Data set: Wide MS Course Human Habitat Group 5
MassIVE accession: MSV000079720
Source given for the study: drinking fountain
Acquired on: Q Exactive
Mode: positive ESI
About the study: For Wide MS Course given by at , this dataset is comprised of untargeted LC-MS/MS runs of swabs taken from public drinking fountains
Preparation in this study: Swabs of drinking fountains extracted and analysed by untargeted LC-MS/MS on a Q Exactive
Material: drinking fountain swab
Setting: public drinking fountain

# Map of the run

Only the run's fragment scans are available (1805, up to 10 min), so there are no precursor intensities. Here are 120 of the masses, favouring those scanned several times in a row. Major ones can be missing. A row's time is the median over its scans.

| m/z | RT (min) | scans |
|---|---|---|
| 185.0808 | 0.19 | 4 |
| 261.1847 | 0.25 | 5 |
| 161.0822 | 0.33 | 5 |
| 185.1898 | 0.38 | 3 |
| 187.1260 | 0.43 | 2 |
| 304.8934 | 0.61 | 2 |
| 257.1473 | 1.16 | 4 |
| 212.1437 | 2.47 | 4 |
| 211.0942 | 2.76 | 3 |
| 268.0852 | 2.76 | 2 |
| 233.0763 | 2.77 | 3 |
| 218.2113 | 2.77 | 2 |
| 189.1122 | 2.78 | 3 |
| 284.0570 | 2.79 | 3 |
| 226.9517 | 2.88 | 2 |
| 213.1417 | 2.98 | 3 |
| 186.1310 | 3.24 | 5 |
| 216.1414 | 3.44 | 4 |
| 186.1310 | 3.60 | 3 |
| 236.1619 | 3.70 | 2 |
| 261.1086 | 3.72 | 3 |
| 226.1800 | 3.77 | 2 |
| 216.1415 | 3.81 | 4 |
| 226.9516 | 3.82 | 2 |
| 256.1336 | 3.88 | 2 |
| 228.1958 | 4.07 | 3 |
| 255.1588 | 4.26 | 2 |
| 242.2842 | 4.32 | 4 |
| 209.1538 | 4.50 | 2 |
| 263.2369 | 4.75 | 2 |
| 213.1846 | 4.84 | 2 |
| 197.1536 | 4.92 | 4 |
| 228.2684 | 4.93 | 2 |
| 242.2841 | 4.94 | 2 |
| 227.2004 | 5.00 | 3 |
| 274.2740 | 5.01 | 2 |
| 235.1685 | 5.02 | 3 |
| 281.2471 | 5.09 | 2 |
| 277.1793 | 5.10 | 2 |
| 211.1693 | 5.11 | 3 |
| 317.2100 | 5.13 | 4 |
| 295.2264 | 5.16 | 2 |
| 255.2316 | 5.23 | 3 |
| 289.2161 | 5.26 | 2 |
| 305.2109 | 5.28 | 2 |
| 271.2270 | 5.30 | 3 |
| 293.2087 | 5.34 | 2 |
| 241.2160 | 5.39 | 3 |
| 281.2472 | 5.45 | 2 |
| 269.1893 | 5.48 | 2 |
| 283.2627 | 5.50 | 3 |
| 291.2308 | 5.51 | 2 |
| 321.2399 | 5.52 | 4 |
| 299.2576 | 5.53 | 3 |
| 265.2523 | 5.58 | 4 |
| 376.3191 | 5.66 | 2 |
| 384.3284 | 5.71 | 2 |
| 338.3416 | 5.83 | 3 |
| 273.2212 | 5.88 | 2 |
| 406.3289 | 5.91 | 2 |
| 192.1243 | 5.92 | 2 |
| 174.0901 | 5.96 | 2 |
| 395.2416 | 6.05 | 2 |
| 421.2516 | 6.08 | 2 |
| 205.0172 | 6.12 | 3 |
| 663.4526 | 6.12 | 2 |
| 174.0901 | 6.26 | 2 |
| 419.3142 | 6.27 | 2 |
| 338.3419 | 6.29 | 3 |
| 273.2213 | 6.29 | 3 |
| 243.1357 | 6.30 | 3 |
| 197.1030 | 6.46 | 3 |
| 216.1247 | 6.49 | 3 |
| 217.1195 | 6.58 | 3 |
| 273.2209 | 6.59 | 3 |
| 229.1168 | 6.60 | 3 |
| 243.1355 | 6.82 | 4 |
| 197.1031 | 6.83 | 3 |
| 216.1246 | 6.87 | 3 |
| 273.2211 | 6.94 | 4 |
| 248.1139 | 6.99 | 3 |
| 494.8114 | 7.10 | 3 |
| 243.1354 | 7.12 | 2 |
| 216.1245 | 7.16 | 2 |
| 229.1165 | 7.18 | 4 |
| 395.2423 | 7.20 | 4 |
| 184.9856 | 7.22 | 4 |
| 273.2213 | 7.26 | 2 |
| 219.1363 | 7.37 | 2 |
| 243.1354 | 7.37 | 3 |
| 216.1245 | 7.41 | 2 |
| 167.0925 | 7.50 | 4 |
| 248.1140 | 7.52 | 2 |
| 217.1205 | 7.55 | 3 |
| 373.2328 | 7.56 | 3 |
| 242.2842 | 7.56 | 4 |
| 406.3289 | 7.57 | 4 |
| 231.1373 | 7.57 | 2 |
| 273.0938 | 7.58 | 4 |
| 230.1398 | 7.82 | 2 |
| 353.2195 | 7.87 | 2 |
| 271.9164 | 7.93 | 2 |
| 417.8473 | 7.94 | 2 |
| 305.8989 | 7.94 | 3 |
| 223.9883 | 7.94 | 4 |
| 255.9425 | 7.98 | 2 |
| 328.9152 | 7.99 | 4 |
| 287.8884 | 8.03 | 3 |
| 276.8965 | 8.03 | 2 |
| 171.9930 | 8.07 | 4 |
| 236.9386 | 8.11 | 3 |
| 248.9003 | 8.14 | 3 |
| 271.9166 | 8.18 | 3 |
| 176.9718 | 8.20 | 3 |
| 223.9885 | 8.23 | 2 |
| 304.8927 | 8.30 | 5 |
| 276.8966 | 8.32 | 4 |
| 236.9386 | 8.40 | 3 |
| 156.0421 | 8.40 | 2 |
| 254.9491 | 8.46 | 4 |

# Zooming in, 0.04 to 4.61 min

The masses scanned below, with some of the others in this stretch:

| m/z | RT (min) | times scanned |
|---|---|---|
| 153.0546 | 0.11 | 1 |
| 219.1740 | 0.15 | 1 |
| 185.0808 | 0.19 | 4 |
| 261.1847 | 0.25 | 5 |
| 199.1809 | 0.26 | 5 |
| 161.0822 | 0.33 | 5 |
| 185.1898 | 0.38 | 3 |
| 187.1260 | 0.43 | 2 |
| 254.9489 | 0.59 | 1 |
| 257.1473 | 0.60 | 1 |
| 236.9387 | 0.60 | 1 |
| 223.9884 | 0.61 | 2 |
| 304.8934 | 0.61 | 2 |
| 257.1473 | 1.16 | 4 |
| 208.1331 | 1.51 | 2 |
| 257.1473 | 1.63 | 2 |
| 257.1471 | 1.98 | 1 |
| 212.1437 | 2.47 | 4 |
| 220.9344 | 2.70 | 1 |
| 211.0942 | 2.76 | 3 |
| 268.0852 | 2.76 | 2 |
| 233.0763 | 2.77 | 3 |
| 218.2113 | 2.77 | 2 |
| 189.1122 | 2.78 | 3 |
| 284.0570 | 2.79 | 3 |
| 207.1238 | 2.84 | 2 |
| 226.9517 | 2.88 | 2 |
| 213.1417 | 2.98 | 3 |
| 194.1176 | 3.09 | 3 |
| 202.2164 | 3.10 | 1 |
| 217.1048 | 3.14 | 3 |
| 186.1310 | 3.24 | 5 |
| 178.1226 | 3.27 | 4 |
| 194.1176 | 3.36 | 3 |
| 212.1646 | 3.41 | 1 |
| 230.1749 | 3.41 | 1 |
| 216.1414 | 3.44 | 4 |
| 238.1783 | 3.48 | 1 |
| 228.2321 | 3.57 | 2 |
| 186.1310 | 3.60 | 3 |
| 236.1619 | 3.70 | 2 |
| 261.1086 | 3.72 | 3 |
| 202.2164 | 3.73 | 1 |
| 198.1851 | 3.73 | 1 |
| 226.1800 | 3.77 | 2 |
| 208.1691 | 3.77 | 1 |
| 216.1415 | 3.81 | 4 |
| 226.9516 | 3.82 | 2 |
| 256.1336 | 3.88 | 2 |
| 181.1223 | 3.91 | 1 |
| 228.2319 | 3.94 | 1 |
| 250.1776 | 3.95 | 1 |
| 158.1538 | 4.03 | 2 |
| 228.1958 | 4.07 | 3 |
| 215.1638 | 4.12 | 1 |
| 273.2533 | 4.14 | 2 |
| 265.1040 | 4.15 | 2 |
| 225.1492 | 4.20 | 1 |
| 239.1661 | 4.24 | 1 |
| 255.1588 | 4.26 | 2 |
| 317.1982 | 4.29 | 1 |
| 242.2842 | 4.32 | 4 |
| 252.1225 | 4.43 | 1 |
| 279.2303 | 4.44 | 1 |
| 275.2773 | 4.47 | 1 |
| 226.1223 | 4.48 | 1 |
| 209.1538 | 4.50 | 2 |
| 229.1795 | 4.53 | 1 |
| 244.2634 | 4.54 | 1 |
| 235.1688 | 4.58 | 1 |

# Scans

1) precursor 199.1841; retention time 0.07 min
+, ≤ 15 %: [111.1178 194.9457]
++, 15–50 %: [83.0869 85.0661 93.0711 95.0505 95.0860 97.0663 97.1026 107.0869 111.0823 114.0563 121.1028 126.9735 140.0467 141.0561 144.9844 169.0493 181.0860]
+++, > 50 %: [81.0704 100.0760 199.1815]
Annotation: Unknown.

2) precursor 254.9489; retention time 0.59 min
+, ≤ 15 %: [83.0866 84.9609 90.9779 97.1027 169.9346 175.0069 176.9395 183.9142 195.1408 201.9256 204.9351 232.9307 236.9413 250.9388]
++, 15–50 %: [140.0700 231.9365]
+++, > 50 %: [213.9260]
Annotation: Reads as inorganic or metal-containing ion. (p = 0.80)

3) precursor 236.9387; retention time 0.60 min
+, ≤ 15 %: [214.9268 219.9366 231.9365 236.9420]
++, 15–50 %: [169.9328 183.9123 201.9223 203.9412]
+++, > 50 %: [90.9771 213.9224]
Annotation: Reads as inorganic or metal-containing ion. (p = 0.80)

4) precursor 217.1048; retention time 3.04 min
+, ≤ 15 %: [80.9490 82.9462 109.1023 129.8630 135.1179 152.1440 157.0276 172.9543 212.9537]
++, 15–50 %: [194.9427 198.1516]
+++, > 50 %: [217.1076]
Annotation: Unassigned.

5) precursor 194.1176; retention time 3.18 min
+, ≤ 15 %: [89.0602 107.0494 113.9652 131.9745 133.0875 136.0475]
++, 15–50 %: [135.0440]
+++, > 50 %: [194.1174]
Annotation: Ion formula C11H16NO2+; adduct and structure open. (p = 0.99).
Peaks: 107.0494 C7H7O+ (C4H9NO lost) | 135.0440 C8H7O2+ (C3H9N lost) | 194.1174 precursor

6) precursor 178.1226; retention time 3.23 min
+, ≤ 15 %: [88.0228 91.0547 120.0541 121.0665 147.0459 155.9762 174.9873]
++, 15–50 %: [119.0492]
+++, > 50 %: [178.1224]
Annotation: Ion formula C11H16NO+; adduct and structure open. (p = 1.00).
Peaks: 91.0547 C7H7+ (C4H9NO lost) | 119.0492 C8H7O+ (C3H9N lost) | 178.1224 precursor

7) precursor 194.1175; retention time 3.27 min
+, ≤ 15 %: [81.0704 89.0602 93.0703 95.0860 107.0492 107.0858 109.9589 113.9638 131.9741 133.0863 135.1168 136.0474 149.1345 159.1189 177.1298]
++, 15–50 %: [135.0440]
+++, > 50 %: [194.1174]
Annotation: Ion formula C11H16NO2+; adduct and structure open. (p = 0.99).
Peaks: 81.0704 C6H9+ | 93.0703 C7H9+ | 95.0860 C7H11+ (C4H5NO2 lost) | 107.0492 C7H7O+ (C4H9NO lost) | 107.0858 C8H11+ (C3H5NO2 lost) | 135.0440 C8H7O2+ (C3H9N lost) | 135.1168 C10H15+ (CHNO2 lost) | 194.1174 precursor

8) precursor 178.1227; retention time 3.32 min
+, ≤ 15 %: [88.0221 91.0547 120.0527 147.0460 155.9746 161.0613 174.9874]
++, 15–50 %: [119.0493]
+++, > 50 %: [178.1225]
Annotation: Ion formula C11H16NO+; adduct and structure open. (p = 1.00).
Peaks: 91.0547 C7H7+ (C4H9NO lost) | 119.0493 C8H7O+ (C3H9N lost) | 178.1225 precursor

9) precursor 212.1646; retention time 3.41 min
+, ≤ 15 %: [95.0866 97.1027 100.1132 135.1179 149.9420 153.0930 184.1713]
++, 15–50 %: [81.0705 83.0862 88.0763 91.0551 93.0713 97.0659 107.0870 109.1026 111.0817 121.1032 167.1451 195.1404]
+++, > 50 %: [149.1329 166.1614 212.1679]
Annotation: Losses from the precursor: CO to 184.1713. Fragments with one fitting formula: 149.1329 C11H17+, 135.1179 C10H15+, 88.0763 C4H10NO+, 83.0862 C6H11+, 81.0705 C6H9+.

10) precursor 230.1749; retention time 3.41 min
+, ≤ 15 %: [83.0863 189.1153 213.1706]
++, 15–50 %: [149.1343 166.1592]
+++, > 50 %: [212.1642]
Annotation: Tentative composition C12H24NO3+. The call may need more than this one scan. (p = 0.82).
Peaks: 83.0863 C6H11+ | 166.1592 C11H20N+ (CH2O2 + H2O lost) | 212.1642 C12H22NO2+ (H2O lost)

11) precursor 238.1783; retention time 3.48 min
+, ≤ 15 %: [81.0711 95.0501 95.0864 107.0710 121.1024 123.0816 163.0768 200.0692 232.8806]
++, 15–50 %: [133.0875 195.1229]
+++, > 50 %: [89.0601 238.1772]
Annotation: Fragments with one fitting formula: 107.0710 C4H11O3+, 89.0601 C4H9O2+. Commonly read as 89.0601 (polyethylene glycol unit), though other structures fit.

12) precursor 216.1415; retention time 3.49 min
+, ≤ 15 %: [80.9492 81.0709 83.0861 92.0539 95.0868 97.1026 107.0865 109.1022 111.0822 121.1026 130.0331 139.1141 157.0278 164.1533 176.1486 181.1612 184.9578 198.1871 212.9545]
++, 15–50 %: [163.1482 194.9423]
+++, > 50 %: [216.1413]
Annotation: Fragments with one fitting formula: 83.0861 C6H11+.

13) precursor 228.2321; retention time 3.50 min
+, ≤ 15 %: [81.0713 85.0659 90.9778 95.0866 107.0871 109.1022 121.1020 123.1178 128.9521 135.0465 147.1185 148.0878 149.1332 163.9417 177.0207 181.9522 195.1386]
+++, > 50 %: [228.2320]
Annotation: Tentative composition C14H30NO+. Another ion of the same compound would help confirm this.

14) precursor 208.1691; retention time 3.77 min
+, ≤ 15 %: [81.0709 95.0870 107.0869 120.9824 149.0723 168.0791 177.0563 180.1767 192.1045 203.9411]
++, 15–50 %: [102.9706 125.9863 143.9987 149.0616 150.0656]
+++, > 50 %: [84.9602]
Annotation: Tentative composition C13H22NO+. Another ion of the same compound would help confirm this. Some main peaks are unassigned, so the spectrum may be mixed.

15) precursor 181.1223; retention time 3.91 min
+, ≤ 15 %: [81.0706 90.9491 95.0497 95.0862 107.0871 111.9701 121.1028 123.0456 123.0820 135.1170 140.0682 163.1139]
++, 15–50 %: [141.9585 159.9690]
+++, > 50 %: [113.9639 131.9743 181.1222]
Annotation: Ion formula C11H17O2+; adduct and structure open. A better scan would help confirm this. Some main peaks are unassigned, so the spectrum may be mixed.

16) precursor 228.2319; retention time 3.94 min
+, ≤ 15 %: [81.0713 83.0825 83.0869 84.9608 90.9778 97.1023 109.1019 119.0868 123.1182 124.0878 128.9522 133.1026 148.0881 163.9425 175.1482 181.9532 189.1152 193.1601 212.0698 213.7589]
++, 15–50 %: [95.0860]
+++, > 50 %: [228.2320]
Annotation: Tentative composition C14H30NO+.

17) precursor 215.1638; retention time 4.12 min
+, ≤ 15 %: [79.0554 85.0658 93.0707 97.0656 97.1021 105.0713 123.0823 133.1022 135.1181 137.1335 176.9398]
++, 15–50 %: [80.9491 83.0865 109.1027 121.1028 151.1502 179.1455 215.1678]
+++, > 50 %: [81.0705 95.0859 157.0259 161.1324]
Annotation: Tentative composition C12H23O3+. The call may need more than this one scan. (p = 0.84).
Peaks: 79.0554 C6H7+ | 81.0705 C6H9+ | 83.0865 C6H11+ | 85.0658 C5H9O+ | 93.0707 C7H9+ | 95.0859 C7H11+ | 97.0656 C6H9O+ | 97.1021 C7H13+ | 133.1022 C10H13+ | 135.1181 C10H15+ | 137.1335 C10H17+ (C2H6O3 lost) | 161.1324 C12H17+ (3 H2O lost)

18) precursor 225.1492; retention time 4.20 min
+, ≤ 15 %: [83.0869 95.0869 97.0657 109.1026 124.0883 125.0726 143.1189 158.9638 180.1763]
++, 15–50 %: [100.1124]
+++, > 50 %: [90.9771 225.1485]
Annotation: Tentative composition C13H21O3+. The call may need more than this one scan.

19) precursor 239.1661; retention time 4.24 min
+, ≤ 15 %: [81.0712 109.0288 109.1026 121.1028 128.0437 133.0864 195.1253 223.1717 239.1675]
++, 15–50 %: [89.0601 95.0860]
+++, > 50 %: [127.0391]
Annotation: Tentative composition C14H23O3+. (p = 0.84).
Peaks: 95.0860 C7H11+ | 109.0288 C6H5O2+ | 127.0391 C6H7O3+ | 239.1675 precursor

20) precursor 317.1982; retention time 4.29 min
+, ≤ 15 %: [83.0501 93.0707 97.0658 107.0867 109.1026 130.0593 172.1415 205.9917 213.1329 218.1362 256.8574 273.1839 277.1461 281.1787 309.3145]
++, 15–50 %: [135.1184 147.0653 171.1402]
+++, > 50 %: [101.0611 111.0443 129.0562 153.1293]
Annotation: Losses from the precursor: C6H10O4 to 171.1402. Fragments with one fitting formula: 111.0443 C6H7O2+, 97.0658 C6H9O+, 93.0707 C7H9+.

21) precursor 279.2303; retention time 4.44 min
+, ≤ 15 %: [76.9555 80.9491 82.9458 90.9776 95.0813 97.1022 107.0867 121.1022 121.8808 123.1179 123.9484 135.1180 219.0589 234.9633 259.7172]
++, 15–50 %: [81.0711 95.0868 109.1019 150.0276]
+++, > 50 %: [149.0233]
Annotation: Tentative composition C18H31O2+. A better scan would help confirm this.

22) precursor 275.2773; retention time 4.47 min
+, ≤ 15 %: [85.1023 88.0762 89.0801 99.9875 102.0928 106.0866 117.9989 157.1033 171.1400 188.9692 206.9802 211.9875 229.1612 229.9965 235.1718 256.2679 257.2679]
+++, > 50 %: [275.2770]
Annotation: Tentative composition C16H36NO2+. What was isolated is the M+1 isotope of that ion.

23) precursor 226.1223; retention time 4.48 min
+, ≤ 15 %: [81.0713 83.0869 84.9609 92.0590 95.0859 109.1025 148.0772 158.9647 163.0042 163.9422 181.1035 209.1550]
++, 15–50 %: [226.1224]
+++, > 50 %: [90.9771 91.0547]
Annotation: Tentative composition C15H16NO+.

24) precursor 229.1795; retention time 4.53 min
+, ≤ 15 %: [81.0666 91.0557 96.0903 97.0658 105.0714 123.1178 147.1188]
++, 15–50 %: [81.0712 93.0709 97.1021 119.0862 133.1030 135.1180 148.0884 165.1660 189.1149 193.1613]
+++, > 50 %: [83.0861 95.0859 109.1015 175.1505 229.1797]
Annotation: C13H25O3+; most likely C13H24O3 as [M+H]+. No structure assigned. (p = 0.85).
Peaks: 83.0861 C6H11+ | 93.0709 C7H9+ | 95.0859 C7H11+ | 97.0658 C6H9O+ | 97.1021 C7H13+ | 109.1015 C8H13+ | 119.0862 C9H11+ | 123.1178 C9H15+ | 135.1180 C10H15+ | 229.1797 precursor
Ranked candidates for C13H24O3 [M+H]+: 0.07 12-keto tridecanoic acid, CC(=O)CCCCCCCCCCC(=O)O | 0.93 something else

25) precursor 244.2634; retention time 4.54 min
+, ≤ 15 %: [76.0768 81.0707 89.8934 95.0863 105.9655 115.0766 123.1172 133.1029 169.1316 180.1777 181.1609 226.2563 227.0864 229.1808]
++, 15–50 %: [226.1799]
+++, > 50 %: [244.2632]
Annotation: Tentative composition C15H34NO+.

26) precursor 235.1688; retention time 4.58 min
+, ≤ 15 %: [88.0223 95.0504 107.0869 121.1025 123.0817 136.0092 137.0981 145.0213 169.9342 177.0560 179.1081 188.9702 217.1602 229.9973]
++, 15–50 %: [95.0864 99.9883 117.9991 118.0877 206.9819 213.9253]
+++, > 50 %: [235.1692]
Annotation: Tentative composition C15H23O2+. The call may need more than this one scan.

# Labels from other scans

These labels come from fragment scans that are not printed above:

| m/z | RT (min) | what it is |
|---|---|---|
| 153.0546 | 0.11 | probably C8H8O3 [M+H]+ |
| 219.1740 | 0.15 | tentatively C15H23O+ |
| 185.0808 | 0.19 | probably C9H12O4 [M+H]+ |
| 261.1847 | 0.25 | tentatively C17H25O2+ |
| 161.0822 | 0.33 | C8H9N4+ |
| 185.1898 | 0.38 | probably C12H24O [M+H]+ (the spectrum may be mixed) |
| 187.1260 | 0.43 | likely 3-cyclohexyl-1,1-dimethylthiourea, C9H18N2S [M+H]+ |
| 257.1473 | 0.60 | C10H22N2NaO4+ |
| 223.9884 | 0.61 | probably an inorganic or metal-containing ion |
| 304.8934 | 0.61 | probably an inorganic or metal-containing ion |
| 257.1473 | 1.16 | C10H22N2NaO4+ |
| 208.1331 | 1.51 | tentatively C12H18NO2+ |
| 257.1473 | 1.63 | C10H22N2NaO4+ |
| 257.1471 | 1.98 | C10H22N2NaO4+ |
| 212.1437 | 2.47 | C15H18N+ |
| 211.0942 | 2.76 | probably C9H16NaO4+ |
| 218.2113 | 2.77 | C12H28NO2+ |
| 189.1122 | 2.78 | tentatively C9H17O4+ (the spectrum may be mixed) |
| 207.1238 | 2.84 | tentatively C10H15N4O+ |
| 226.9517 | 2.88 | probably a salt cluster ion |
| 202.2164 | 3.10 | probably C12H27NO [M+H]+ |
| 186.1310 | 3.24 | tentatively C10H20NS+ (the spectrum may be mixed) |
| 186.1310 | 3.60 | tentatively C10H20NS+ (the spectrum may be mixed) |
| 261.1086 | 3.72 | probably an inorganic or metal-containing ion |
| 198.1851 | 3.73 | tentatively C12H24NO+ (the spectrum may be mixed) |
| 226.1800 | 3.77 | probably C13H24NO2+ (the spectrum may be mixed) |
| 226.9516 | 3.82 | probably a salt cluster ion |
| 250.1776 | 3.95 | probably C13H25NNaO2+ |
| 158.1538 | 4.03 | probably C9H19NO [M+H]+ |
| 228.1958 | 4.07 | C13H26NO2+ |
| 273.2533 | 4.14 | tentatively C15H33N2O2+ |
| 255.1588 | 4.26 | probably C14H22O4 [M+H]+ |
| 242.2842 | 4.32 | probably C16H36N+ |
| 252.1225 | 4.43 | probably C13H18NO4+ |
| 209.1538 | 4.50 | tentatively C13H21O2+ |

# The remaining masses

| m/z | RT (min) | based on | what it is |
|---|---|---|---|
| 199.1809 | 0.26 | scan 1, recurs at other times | unlabelled (perhaps background, or a peak's tail) |
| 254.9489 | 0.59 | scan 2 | probably an inorganic or metal-containing ion |
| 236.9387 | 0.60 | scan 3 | probably an inorganic or metal-containing ion |
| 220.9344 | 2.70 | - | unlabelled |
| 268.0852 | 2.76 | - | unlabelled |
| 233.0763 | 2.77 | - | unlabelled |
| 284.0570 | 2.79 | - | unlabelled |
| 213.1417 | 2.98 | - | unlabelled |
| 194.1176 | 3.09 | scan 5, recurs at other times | C11H16NO2+ (perhaps background, or a peak's tail) |
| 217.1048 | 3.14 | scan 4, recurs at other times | unlabelled (perhaps background, or a peak's tail) |
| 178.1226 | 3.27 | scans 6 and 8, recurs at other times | C11H16NO+ (perhaps background, or a peak's tail) |
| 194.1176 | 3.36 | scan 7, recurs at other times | C11H16NO2+ (perhaps background, or a peak's tail) |
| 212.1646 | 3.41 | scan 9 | unlabelled |
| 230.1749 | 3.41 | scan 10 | tentatively C12H24NO3+ |
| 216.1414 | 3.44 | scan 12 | unlabelled |
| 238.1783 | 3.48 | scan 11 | unlabelled |
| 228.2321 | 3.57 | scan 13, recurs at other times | tentatively C14H30NO+ (perhaps background, or a peak's tail) |
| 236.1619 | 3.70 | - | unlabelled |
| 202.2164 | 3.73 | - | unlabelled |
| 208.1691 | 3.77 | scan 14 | tentatively C13H22NO+ (the spectrum may be mixed) |
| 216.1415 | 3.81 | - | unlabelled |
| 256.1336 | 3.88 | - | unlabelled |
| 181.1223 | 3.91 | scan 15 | probably C11H17O2+ (the spectrum may be mixed) |
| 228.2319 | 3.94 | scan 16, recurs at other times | tentatively C14H30NO+ (perhaps background, or a peak's tail) |
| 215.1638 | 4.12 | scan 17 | tentatively C12H23O3+ |
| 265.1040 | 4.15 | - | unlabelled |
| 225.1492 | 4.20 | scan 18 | tentatively C13H21O3+ |
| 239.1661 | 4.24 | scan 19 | tentatively C14H23O3+ |
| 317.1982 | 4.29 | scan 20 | unlabelled |
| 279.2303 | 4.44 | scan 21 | tentatively C18H31O2+ |
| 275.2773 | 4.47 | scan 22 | perhaps an isotope peak of C16H36NO2+ |
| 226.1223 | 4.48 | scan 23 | tentatively C15H16NO+ |
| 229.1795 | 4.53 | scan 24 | probably C13H24O3 [M+H]+ |
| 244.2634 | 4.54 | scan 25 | tentatively C15H34NO+ |
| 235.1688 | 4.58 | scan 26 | tentatively C15H23O2+ |